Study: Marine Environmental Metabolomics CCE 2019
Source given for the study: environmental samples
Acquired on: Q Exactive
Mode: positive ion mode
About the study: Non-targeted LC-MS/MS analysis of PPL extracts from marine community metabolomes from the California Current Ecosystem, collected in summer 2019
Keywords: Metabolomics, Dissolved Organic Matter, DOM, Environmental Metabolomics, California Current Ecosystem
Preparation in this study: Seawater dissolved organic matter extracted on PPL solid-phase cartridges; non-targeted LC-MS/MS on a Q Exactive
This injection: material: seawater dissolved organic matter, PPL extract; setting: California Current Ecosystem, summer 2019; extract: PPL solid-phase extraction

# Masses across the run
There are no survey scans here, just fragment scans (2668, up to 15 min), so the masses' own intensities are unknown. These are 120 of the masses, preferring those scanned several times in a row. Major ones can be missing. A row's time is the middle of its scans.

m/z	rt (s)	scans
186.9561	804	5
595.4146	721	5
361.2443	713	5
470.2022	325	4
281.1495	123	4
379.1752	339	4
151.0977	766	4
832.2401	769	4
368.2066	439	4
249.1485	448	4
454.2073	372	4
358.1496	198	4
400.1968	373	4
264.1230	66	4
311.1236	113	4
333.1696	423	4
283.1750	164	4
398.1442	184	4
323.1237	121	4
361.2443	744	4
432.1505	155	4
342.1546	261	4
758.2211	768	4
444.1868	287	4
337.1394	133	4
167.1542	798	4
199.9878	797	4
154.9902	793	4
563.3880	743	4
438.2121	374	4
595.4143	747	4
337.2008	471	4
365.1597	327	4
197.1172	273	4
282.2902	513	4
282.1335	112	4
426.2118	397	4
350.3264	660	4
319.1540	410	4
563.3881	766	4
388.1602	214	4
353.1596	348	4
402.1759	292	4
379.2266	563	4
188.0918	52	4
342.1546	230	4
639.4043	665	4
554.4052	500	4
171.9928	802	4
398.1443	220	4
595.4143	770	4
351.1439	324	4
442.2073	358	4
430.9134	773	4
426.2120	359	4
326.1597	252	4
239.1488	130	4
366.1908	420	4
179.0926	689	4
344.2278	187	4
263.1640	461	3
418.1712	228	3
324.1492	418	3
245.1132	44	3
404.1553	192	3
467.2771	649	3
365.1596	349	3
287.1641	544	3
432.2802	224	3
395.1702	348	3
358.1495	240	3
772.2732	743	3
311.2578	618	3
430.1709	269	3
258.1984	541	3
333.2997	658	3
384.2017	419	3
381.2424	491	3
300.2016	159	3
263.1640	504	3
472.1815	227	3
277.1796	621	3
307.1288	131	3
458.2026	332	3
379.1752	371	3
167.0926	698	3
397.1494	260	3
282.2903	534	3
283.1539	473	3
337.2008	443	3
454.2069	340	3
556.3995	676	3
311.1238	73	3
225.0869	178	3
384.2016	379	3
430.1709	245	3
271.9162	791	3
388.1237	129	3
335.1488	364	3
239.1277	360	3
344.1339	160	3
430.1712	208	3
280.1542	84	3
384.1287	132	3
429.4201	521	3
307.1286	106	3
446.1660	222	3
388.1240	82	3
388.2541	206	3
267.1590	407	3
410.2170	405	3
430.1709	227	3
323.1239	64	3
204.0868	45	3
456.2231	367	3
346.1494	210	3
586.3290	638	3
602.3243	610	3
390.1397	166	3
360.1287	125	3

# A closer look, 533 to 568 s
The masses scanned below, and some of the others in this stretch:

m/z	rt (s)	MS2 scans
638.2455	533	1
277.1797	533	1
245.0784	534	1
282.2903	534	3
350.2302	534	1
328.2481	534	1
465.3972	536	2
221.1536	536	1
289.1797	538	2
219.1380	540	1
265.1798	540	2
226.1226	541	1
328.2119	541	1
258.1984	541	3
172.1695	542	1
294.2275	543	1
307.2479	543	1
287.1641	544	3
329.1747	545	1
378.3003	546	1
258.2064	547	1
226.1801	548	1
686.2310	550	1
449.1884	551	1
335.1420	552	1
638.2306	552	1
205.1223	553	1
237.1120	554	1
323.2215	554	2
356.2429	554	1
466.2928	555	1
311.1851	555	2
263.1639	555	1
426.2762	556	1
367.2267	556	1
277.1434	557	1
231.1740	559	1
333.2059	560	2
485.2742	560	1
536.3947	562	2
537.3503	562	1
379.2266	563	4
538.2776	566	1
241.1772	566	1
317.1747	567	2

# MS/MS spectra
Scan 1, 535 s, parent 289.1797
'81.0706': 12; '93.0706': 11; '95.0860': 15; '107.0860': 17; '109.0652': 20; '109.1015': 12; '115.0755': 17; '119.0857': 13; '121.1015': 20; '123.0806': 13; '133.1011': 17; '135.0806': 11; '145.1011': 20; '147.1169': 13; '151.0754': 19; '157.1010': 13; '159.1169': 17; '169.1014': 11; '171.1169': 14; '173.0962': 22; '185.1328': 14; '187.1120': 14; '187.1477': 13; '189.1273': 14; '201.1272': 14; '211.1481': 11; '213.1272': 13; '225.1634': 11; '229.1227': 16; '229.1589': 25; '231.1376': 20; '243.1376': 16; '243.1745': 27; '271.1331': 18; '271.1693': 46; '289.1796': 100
The ion is C18H25O3+.
Peak formulas, by exact mass: 81.0706 C6H9+ | 93.0706 C7H9+ | 95.0860 C7H11+ | 107.0860 C8H11+ | 109.0652 C7H9O+ | 109.1015 C8H13+ | 115.0755 C6H11O2+ | 119.0857 C9H11+ | 123.0806 C8H11O+ | 135.0806 C9H11O+ | 147.1169 C11H15+ | 151.0754 C9H11O2+ | 157.1010 C12H13+ | 159.1169 C12H15+ | 169.1014 C13H13+ | 171.1169 C13H15+ | 173.0962 C12H13O+ | 185.1328 C14H17+ | 187.1120 C13H15O+ | 187.1477 C14H19+ | 189.1273 C13H17O+ | 201.1272 C14H17O+ (C4H8O2 lost) | 211.1481 C16H19+ (C2H6O3 lost) | 213.1272 C15H17O+ (C3H8O2 lost) | 229.1227 C15H17O2+ (C3H8O lost) | 229.1589 C16H21O+ (C2H4O2 lost) | 231.1376 C15H19O2+ (C3H6O lost) | 243.1745 C17H23O+ (CH2O2 lost) | 271.1693 C18H23O2+ (H2O lost) | 289.1796 C18H25O3+ (precursor)

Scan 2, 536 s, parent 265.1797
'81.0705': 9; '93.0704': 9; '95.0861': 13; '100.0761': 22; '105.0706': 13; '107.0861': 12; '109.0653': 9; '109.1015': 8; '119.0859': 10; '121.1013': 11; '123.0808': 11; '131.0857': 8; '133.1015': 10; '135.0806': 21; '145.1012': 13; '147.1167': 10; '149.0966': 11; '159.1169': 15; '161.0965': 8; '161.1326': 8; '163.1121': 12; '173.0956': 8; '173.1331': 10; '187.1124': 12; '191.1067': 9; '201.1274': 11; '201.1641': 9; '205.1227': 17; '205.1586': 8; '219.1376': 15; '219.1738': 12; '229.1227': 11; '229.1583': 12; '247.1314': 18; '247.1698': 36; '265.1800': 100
The ion is C16H25O3+.
Peak formulas, by exact mass: 81.0705 C6H9+ | 93.0704 C7H9+ | 95.0861 C7H11+ | 105.0706 C8H9+ | 107.0861 C8H11+ | 109.0653 C7H9O+ | 109.1015 C8H13+ | 119.0859 C9H11+ | 123.0808 C8H11O+ | 131.0857 C10H11+ | 135.0806 C9H11O+ | 147.1167 C11H15+ | 149.0966 C10H13O+ | 159.1169 C12H15+ | 161.0965 C11H13O+ | 161.1326 C12H17+ | 163.1121 C11H15O+ | 173.1331 C13H17+ (C3H8O3 lost) | 187.1124 C13H15O+ | 191.1067 C12H15O2+ (C4H10O lost) | 201.1274 C14H17O+ | 201.1641 C15H21+ (CH2O2 + H2O lost) | 205.1227 C13H17O2+ (C3H8O lost) | 205.1586 C14H21O+ (C2H4O2 lost) | 219.1376 C14H19O2+ (C2H6O lost) | 247.1698 C16H23O2+ (H2O lost) | 265.1800 C16H25O3+ (precursor)

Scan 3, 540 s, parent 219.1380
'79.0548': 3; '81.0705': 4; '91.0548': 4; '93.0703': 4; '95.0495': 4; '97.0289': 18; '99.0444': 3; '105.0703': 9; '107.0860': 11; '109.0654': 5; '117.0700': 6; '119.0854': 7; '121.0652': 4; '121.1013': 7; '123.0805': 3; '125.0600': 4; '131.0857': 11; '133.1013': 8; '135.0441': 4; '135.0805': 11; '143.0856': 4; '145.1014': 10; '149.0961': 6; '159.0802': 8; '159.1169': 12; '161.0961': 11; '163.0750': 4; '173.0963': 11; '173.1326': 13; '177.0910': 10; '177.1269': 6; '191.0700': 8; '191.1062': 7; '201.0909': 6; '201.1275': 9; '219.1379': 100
The ion is C14H19O2+.
Peak formulas, by exact mass: 79.0548 C6H7+ | 81.0705 C6H9+ | 91.0548 C7H7+ | 93.0703 C7H9+ | 95.0495 C6H7O+ | 97.0289 C5H5O2+ | 99.0444 C5H7O2+ | 105.0703 C8H9+ | 107.0860 C8H11+ | 109.0654 C7H9O+ | 117.0700 C9H9+ | 119.0854 C9H11+ | 121.0652 C8H9O+ (C6H10O lost) | 123.0805 C8H11O+ (C6H8O lost) | 125.0600 C7H9O2+ (C7H10 lost) | 131.0857 C10H11+ (C4H8O2 lost) | 135.0441 C8H7O2+ (C6H12 lost) | 135.0805 C9H11O+ (C5H8O lost) | 143.0856 C11H11+ (C3H8O2 lost) | 149.0961 C10H13O+ (C4H6O lost) | 159.0802 C11H11O+ (C3H8O lost) | 159.1169 C12H15+ (C2H4O2 lost) | 161.0961 C11H13O+ (C3H6O lost) | 163.0750 C10H11O2+ (C4H8 lost) | 173.0963 C12H13O+ (C2H6O lost) | 173.1326 C13H17+ (CH2O2 lost) | 177.0910 C11H13O2+ (C3H6 lost) | 177.1269 C12H17O+ (C2H2O lost) | 191.1062 C12H15O2+ (C2H4 lost) | 201.1275 C14H17O+ (H2O lost) | 219.1379 C14H19O2+ (precursor)

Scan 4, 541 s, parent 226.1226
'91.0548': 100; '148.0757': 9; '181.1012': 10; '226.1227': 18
The ion is C15H16NO+.
Peak formulas, by exact mass: 91.0548 C7H7+ | 148.0757 C9H10NO+ (C6H6 lost) | 181.1012 C14H13+ (CH3NO lost) | 226.1227 C15H16NO+ (precursor)

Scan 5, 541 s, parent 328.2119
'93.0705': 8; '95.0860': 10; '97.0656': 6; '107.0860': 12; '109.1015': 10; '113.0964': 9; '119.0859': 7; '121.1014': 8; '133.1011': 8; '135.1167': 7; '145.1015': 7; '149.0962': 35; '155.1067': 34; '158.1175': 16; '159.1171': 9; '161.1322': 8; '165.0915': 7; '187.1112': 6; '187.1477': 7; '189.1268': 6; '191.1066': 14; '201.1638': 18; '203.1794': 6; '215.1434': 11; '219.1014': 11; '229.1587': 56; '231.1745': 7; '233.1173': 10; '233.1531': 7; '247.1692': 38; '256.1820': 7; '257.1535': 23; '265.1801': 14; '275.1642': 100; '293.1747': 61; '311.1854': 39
The ion is C17H30NO5+.
Peak formulas, by exact mass: 93.0705 C7H9+ | 95.0860 C7H11+ | 97.0656 C6H9O+ | 107.0860 C8H11+ | 109.1015 C8H13+ | 113.0964 C7H13O+ | 119.0859 C9H11+ | 135.1167 C10H15+ | 149.0962 C10H13O+ | 155.1067 C9H15O2+ | 158.1175 C8H16NO2+ | 159.1171 C12H15+ | 161.1322 C12H17+ | 165.0915 C10H13O2+ | 201.1638 C15H21+ | 203.1794 C15H23+ | 215.1434 C15H19O+ | 229.1587 C16H21O+ | 231.1745 C16H23O+ | 233.1173 C14H17O3+ | 247.1692 C16H23O2+ | 257.1535 C17H21O2+ | 265.1801 C16H25O3+ (CH5NO2 lost) | 275.1642 C17H23O3+ (2 H2O + NH3 lost) | 293.1747 C17H25O4+ (H2O + NH3 lost) | 311.1854 C17H27O5+ (NH3 lost)

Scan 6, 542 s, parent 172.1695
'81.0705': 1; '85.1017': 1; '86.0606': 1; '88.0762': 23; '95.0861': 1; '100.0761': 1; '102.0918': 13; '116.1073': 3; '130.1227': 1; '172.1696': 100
C10H22NO+; most likely C10H21NO as [M+H]+. No structure assigned.
Chance of each structure for C10H21NO [M+H]+: Decanamide, CCCCCCCCCC(N)=O (0.20) | something else (0.80)
Peak formulas, by exact mass: 85.1017 C6H13+ (C4H9NO lost) | 88.0762 C4H10NO+ (C6H12 lost) | 100.0761 C5H10NO+ (C5H12 lost) | 102.0918 C5H12NO+ (C5H10 lost) | 116.1073 C6H14NO+ (C4H8 lost) | 172.1696 C10H22NO+ (precursor)

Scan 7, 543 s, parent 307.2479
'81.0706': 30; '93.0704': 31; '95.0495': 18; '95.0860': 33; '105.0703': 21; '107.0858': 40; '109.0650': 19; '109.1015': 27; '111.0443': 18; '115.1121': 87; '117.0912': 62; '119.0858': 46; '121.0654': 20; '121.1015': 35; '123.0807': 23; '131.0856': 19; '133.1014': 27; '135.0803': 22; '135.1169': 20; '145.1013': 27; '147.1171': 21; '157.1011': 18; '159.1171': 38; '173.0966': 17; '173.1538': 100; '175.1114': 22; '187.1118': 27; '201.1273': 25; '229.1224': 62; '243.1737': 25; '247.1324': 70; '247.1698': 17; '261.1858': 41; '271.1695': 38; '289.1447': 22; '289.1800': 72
C16H35O5+; most likely C16H34O5 as [M+H]+. No structure assigned.
Chance of each structure for C16H34O5 [M+H]+: CCCCOCC(C)OCC(C)OCC(C)OCC(C)O (0.09) | 2-[2-[2-(2-butoxypropoxy)propoxy]propoxy]propan-1-ol, CCCCOC(C)COC(C)COC(C)COC(C)CO (0.04) | something else (0.87)
Peak formulas, by exact mass: 81.0706 C6H9+ | 93.0704 C7H9+ | 95.0495 C6H7O+ | 95.0860 C7H11+ | 105.0703 C8H9+ | 107.0858 C8H11+ | 109.0650 C7H9O+ | 109.1015 C8H13+ | 111.0443 C6H7O2+ | 115.1121 C7H15O+ | 117.0912 C6H13O2+ | 119.0858 C9H11+ | 121.0654 C8H9O+ | 123.0807 C8H11O+ | 131.0856 C10H11+ | 135.0803 C9H11O+ | 135.1169 C10H15+ | 147.1171 C11H15+ | 159.1171 C12H15+ | 173.1538 C10H21O2+

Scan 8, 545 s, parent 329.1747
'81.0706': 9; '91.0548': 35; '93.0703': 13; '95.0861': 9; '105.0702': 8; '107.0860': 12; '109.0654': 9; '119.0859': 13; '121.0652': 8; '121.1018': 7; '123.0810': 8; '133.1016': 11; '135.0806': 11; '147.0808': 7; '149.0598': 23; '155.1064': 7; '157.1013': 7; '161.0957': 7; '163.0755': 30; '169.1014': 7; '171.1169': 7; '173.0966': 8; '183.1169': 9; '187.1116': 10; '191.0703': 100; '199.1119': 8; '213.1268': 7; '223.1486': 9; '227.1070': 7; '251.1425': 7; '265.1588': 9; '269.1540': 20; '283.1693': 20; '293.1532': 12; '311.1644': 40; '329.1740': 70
The ion is C20H25O4+.
Peak formulas, by exact mass: 81.0706 C6H9+ | 91.0548 C7H7+ | 93.0703 C7H9+ | 95.0861 C7H11+ | 105.0702 C8H9+ | 107.0860 C8H11+ | 109.0654 C7H9O+ | 119.0859 C9H11+ | 121.0652 C8H9O+ | 123.0810 C8H11O+ | 135.0806 C9H11O+ | 147.0808 C10H11O+ | 149.0598 C9H9O2+ | 155.1064 C9H15O2+ | 157.1013 C12H13+ | 161.0957 C11H13O+ | 163.0755 C10H11O2+ | 169.1014 C13H13+ | 171.1169 C13H15+ | 173.0966 C12H13O+ | 183.1169 C14H15+ | 187.1116 C13H15O+ | 191.0703 C11H11O3+ | 199.1119 C14H15O+ | 223.1486 C17H19+ | 227.1070 C15H15O2+ | 265.1588 C19H21O+ (CH2O2 + H2O lost) | 269.1540 C18H21O2+ (C2H4O2 lost) | 283.1693 C19H23O2+ (CH2O2 lost) | 311.1644 C20H23O3+ (H2O lost) | 329.1740 C20H25O4+ (precursor)

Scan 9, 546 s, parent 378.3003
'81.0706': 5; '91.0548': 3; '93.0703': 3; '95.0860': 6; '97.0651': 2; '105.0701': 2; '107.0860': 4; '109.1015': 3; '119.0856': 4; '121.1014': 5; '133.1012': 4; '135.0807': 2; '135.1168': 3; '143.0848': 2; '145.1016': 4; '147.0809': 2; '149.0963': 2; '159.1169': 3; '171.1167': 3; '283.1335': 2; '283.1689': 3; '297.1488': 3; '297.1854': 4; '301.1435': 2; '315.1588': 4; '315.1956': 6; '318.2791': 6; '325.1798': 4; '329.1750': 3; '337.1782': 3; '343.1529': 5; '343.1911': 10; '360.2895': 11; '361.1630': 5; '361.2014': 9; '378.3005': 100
The ion is C23H40NO3+.

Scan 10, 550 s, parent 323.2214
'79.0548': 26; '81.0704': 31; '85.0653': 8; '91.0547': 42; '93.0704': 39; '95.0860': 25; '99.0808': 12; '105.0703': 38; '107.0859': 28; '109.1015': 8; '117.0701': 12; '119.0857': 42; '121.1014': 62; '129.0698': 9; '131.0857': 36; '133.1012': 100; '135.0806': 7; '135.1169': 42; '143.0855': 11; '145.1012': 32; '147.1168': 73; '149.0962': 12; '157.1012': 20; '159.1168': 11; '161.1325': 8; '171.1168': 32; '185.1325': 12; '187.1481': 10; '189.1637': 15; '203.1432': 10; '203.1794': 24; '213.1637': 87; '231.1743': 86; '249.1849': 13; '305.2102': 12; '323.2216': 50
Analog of Dihydrotestosterone (CC12CCC3C(CCC4CC(=O)CCC43C)C1CCC2O); mass difference +31.9898, +O2. 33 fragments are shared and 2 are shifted. Formula C19H30O4, [M+H]+. The link is tentative.
Peak formulas, by exact mass: 79.0548 C6H7+ | 81.0704 C6H9+ | 85.0653 C5H9O+ | 91.0547 C7H7+ | 93.0704 C7H9+ | 95.0860 C7H11+ | 99.0808 C6H11O+ | 105.0703 C8H9+ | 107.0859 C8H11+ | 109.1015 C8H13+ | 117.0701 C9H9+ | 119.0857 C9H11+ | 129.0698 C10H9+ | 131.0857 C10H11+ | 135.1169 C10H15+ | 143.0855 C11H11+ | 147.1168 C11H15+ | 157.1012 C12H13+ | 159.1168 C12H15+ | 161.1325 C12H17+ | 171.1168 C13H15+ | 187.1481 C14H19+ | 189.1637 C14H21+ | 203.1794 C15H23+ | 213.1637 C16H21+ | 323.2216 C19H31O4+ (precursor)

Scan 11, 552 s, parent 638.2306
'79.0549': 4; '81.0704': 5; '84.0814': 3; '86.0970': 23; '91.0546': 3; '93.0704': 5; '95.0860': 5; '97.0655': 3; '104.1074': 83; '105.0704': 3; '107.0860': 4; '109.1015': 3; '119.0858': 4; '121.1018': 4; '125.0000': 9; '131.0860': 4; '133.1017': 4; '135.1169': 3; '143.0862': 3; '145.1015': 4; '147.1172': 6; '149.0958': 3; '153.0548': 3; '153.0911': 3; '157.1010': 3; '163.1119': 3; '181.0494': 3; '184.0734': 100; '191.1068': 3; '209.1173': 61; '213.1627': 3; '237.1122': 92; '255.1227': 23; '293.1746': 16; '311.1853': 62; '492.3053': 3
Small ions: 147.1172 C11H15+, 104.1074 C5H14NO+, 86.0970 C5H12N+, 81.0704 C6H9+. Often a marker: 104.1074 (choline); isomers are possible. Formula candidates: C26H40NO17+ 0.28.

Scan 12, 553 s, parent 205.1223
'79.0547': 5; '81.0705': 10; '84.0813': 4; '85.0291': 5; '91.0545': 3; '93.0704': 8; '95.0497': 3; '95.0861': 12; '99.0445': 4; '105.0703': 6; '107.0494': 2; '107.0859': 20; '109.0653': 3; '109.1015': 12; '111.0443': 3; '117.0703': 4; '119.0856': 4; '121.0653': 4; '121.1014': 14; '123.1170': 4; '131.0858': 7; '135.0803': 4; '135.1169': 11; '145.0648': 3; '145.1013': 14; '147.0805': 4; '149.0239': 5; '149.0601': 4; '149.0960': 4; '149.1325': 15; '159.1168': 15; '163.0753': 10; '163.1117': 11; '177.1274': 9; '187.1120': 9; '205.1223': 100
Precursor loses H2O to 187.1120, C2H2O to 163.1117, C3H6 to 163.0753, CH2O2 to 159.1168. Small ions: 163.1117 C11H15O+, 159.1168 C12H15+, 149.1325 C11H17+, 147.0805 C10H11O+, 145.0648 C10H9O+, 135.1169 C10H15+, 135.0803 C9H11O+, 131.0858 C10H11+, 123.1170 C9H15+, 121.0653 C8H9O+, 119.0856 C9H11+, 117.0703 C9H9+, 111.0443 C6H7O2+, 109.1015 C8H13+, 109.0653 C7H9O+, 107.0859 C8H11+, 107.0494 C7H7O+, 105.0703 C8H9+, 99.0445 C5H7O2+, 95.0861 C7H11+, 95.0497 C6H7O+, 93.0704 C7H9+, 91.0545 C7H7+, 85.0291 C4H5O2+, 84.0813 C5H10N+, 81.0705 C6H9+, 79.0547 C6H7+. Often a marker: 91.0545 (benzyl or tropylium), 84.0813 (lysine or pipecolate immonium); isomers are possible.

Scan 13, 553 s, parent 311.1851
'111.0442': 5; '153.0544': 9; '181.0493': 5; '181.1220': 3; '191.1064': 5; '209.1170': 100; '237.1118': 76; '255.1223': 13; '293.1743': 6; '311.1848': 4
Ion formula probably C17H27O5+.
Peak formulas, by exact mass: 111.0442 C6H7O2+ | 153.0544 C8H9O3+ | 181.0493 C9H9O4+ | 191.1064 C12H15O2+ | 209.1170 C12H17O3+ | 311.1848 C17H27O5+ (precursor)

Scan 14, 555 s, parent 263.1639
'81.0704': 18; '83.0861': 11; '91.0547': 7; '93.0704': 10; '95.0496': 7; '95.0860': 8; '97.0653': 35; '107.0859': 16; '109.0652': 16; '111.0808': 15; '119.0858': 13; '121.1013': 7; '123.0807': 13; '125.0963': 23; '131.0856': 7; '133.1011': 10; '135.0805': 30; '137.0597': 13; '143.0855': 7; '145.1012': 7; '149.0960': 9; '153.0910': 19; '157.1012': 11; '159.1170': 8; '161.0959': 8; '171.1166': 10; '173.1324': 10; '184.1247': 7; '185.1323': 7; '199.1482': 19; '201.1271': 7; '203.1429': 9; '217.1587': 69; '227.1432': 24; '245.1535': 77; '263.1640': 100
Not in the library, but it fragments like Rupestonic acid (C=C(C(=O)O)C1CCC(C)C2CC(=O)C(C)=C2C1) offset by +14.0157 = +CH2. 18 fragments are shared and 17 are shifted. Formula C16H22O3, [M+H]+. The scaffold is a hypothesis.
Peak formulas, by exact mass: 81.0704 C6H9+ | 91.0547 C7H7+ | 93.0704 C7H9+ | 95.0496 C6H7O+ | 95.0860 C7H11+ | 97.0653 C6H9O+ | 107.0859 C8H11+ | 109.0652 C7H9O+ | 111.0808 C7H11O+ | 119.0858 C9H11+ | 123.0807 C8H11O+ | 125.0963 C8H13O+ | 131.0856 C10H11+ | 135.0805 C9H11O+ | 137.0597 C8H9O2+ | 143.0855 C11H11+ | 149.0960 C10H13O+ | 153.0910 C9H13O2+ | 157.1012 C12H13+ | 159.1170 C12H15+ | 161.0959 C11H13O+ | 171.1166 C13H15+ (C3H8O3 lost) | 173.1324 C13H17+ (C3H6O3 lost) | 185.1323 C14H17+ (C2H6O3 lost) | 199.1482 C15H19+ (CH2O2 + H2O lost) | 201.1271 C14H17O+ (C2H6O2 lost) | 203.1429 C14H19O+ (C2H4O2 lost) | 217.1587 C15H21O+ (CH2O2 lost) | 227.1432 C16H19O+ (2 H2O lost) | 245.1535 C16H21O2+ (H2O lost) | 263.1640 C16H23O3+ (precursor)

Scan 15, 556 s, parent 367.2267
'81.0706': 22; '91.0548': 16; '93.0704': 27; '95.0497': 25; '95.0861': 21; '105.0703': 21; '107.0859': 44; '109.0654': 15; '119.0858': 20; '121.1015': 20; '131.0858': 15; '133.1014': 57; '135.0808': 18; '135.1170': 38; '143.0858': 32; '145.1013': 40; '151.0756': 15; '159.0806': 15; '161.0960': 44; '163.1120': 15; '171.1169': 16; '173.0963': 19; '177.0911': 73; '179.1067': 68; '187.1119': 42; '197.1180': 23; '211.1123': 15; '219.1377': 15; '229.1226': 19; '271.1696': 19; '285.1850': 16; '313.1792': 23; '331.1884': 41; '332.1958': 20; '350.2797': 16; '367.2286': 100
The ion is C24H31O3+.
Peak formulas, by exact mass: 81.0706 C6H9+ | 91.0548 C7H7+ | 93.0704 C7H9+ | 95.0497 C6H7O+ | 95.0861 C7H11+ | 105.0703 C8H9+ | 107.0859 C8H11+ | 109.0654 C7H9O+ | 119.0858 C9H11+ | 131.0858 C10H11+ | 135.0808 C9H11O+ | 135.1170 C10H15+ | 143.0858 C11H11+ | 151.0756 C9H11O2+ | 159.0806 C11H11O+ | 161.0960 C11H13O+ | 163.1120 C11H15O+ | 171.1169 C13H15+ | 173.0963 C12H13O+ | 177.0911 C11H13O2+ | 179.1067 C11H15O2+ | 187.1119 C13H15O+ | 197.1180 C11H17O3+ | 211.1123 C15H15O+ | 219.1377 C14H19O2+ | 229.1226 C15H17O2+ | 271.1696 C18H23O2+ (C6H8O lost) | 285.1850 C19H25O2+ (C5H6O lost) | 367.2286 C24H31O3+ (precursor)

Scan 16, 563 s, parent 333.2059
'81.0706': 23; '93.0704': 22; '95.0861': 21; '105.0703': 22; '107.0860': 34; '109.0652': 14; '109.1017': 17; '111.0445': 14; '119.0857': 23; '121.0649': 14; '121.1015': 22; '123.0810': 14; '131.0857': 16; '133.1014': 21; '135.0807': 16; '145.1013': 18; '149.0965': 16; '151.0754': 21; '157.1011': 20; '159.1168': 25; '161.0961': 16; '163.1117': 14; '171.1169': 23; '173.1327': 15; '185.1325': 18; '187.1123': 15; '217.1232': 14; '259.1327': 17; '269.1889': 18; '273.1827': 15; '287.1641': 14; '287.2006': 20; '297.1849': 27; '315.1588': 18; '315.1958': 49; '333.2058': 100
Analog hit: 12,15-dihydroxy-7-methyl-8-oxabicyclo[11.3.0]hexadeca-2,10-dien-9-one | CC1CCCC=CC2CC(O)CC2C(O)C=CC(=O)O1 | [M+H-H2O]+ | delta +70.0419 | +C4H6O. 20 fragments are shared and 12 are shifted. That gives C20H29O4+. The scaffold is a hypothesis.
Peak formulas, by exact mass: 81.0706 C6H9+ | 93.0704 C7H9+ | 95.0861 C7H11+ | 105.0703 C8H9+ | 107.0860 C8H11+ | 109.1017 C8H13+ | 119.0857 C9H11+ | 121.0649 C8H9O+ | 131.0857 C10H11+ | 135.0807 C9H11O+ | 149.0965 C10H13O+ | 151.0754 C9H11O2+ | 157.1011 C12H13+ | 159.1168 C12H15+ | 161.0961 C11H13O+ | 163.1117 C11H15O+ | 171.1169 C13H15+ | 173.1327 C13H17+ | 185.1325 C14H17+ | 187.1123 C13H15O+ | 217.1232 C14H17O2+ | 287.2006 C19H27O2+ (CH2O2 lost) | 297.1849 C20H25O2+ (2 H2O lost) | 315.1958 C20H27O3+ (H2O lost) | 333.2058 C20H29O4+ (precursor)

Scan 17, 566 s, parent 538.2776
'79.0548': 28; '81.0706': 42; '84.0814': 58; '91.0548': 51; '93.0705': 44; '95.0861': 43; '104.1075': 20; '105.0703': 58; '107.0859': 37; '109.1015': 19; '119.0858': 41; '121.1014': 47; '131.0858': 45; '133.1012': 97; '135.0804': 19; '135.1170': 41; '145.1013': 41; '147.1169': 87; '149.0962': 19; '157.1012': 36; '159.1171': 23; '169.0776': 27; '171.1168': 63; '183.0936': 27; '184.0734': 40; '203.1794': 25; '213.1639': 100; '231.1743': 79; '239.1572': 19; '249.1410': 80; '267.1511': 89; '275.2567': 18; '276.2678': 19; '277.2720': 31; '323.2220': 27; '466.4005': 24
Small ions: 171.1168 C13H15+, 159.1171 C12H15+, 157.1012 C12H13+, 149.0962 C10H13O+, 147.1169 C11H15+, 135.1170 C10H15+, 135.0804 C9H11O+, 131.0858 C10H11+, 119.0858 C9H11+, 109.1015 C8H13+, 107.0859 C8H11+, 105.0703 C8H9+, 104.1075 C5H14NO+, 95.0861 C7H11+, 93.0705 C7H9+, 91.0548 C7H7+, 84.0814 C5H10N+, 81.0706 C6H9+, 79.0548 C6H7+. Often a marker: 104.1075 (choline), 91.0548 (benzyl or tropylium), 84.0814 (lysine or pipecolate immonium); isomers are possible. Formula candidates: C24H45NO10P+ 0.47.

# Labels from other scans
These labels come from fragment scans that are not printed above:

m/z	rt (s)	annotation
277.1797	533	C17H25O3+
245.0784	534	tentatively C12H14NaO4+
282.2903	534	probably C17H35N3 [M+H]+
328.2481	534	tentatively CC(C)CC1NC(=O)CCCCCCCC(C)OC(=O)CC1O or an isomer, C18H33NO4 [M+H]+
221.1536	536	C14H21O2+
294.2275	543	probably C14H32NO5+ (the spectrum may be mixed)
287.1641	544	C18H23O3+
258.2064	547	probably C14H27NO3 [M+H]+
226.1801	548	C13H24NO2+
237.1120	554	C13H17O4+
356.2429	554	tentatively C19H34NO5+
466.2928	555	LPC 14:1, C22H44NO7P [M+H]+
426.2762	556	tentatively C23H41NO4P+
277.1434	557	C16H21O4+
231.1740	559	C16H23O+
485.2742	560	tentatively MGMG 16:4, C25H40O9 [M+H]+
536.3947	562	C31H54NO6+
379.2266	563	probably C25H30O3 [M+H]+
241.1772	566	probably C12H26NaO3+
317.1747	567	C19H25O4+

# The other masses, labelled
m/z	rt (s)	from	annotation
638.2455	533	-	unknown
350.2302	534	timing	probably [M+Na]+ of the molecule that gives 328.2481 (tentatively CC(C)CC1NC(=O)CCCCCCCC(C)OC(=O)CC1O or an isomer)
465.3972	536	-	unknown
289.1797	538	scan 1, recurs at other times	C18H25O3+ (perhaps background, or a peak's tail)
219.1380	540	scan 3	C14H19O2+
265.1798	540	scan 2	C16H25O3+
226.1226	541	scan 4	C15H16NO+
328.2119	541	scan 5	C17H30NO5+
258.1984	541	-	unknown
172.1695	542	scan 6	probably C10H21NO [M+H]+
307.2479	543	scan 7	probably C16H34O5 [M+H]+
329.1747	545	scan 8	C20H25O4+
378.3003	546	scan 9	probably C23H40NO3+
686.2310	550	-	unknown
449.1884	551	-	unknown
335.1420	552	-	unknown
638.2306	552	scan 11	unknown
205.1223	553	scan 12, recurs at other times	unknown (perhaps background, or a peak's tail)
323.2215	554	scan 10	probably C19H30O4 [M+H]+
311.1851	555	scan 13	tentatively C17H27O5+
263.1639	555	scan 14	probably C16H22O3 [M+H]+
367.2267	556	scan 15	C24H31O3+
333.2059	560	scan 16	C20H29O4+
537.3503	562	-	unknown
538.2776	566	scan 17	unknown

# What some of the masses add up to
- At 534 s, 2 masses probably come from one molecule, tentatively CC(C)CC1NC(=O)CCCCCCCC(C)OC(=O)CC1O or an isomer (C18H33NO4): 328.2481 [M+H]+ and 350.2302 [M+Na]+.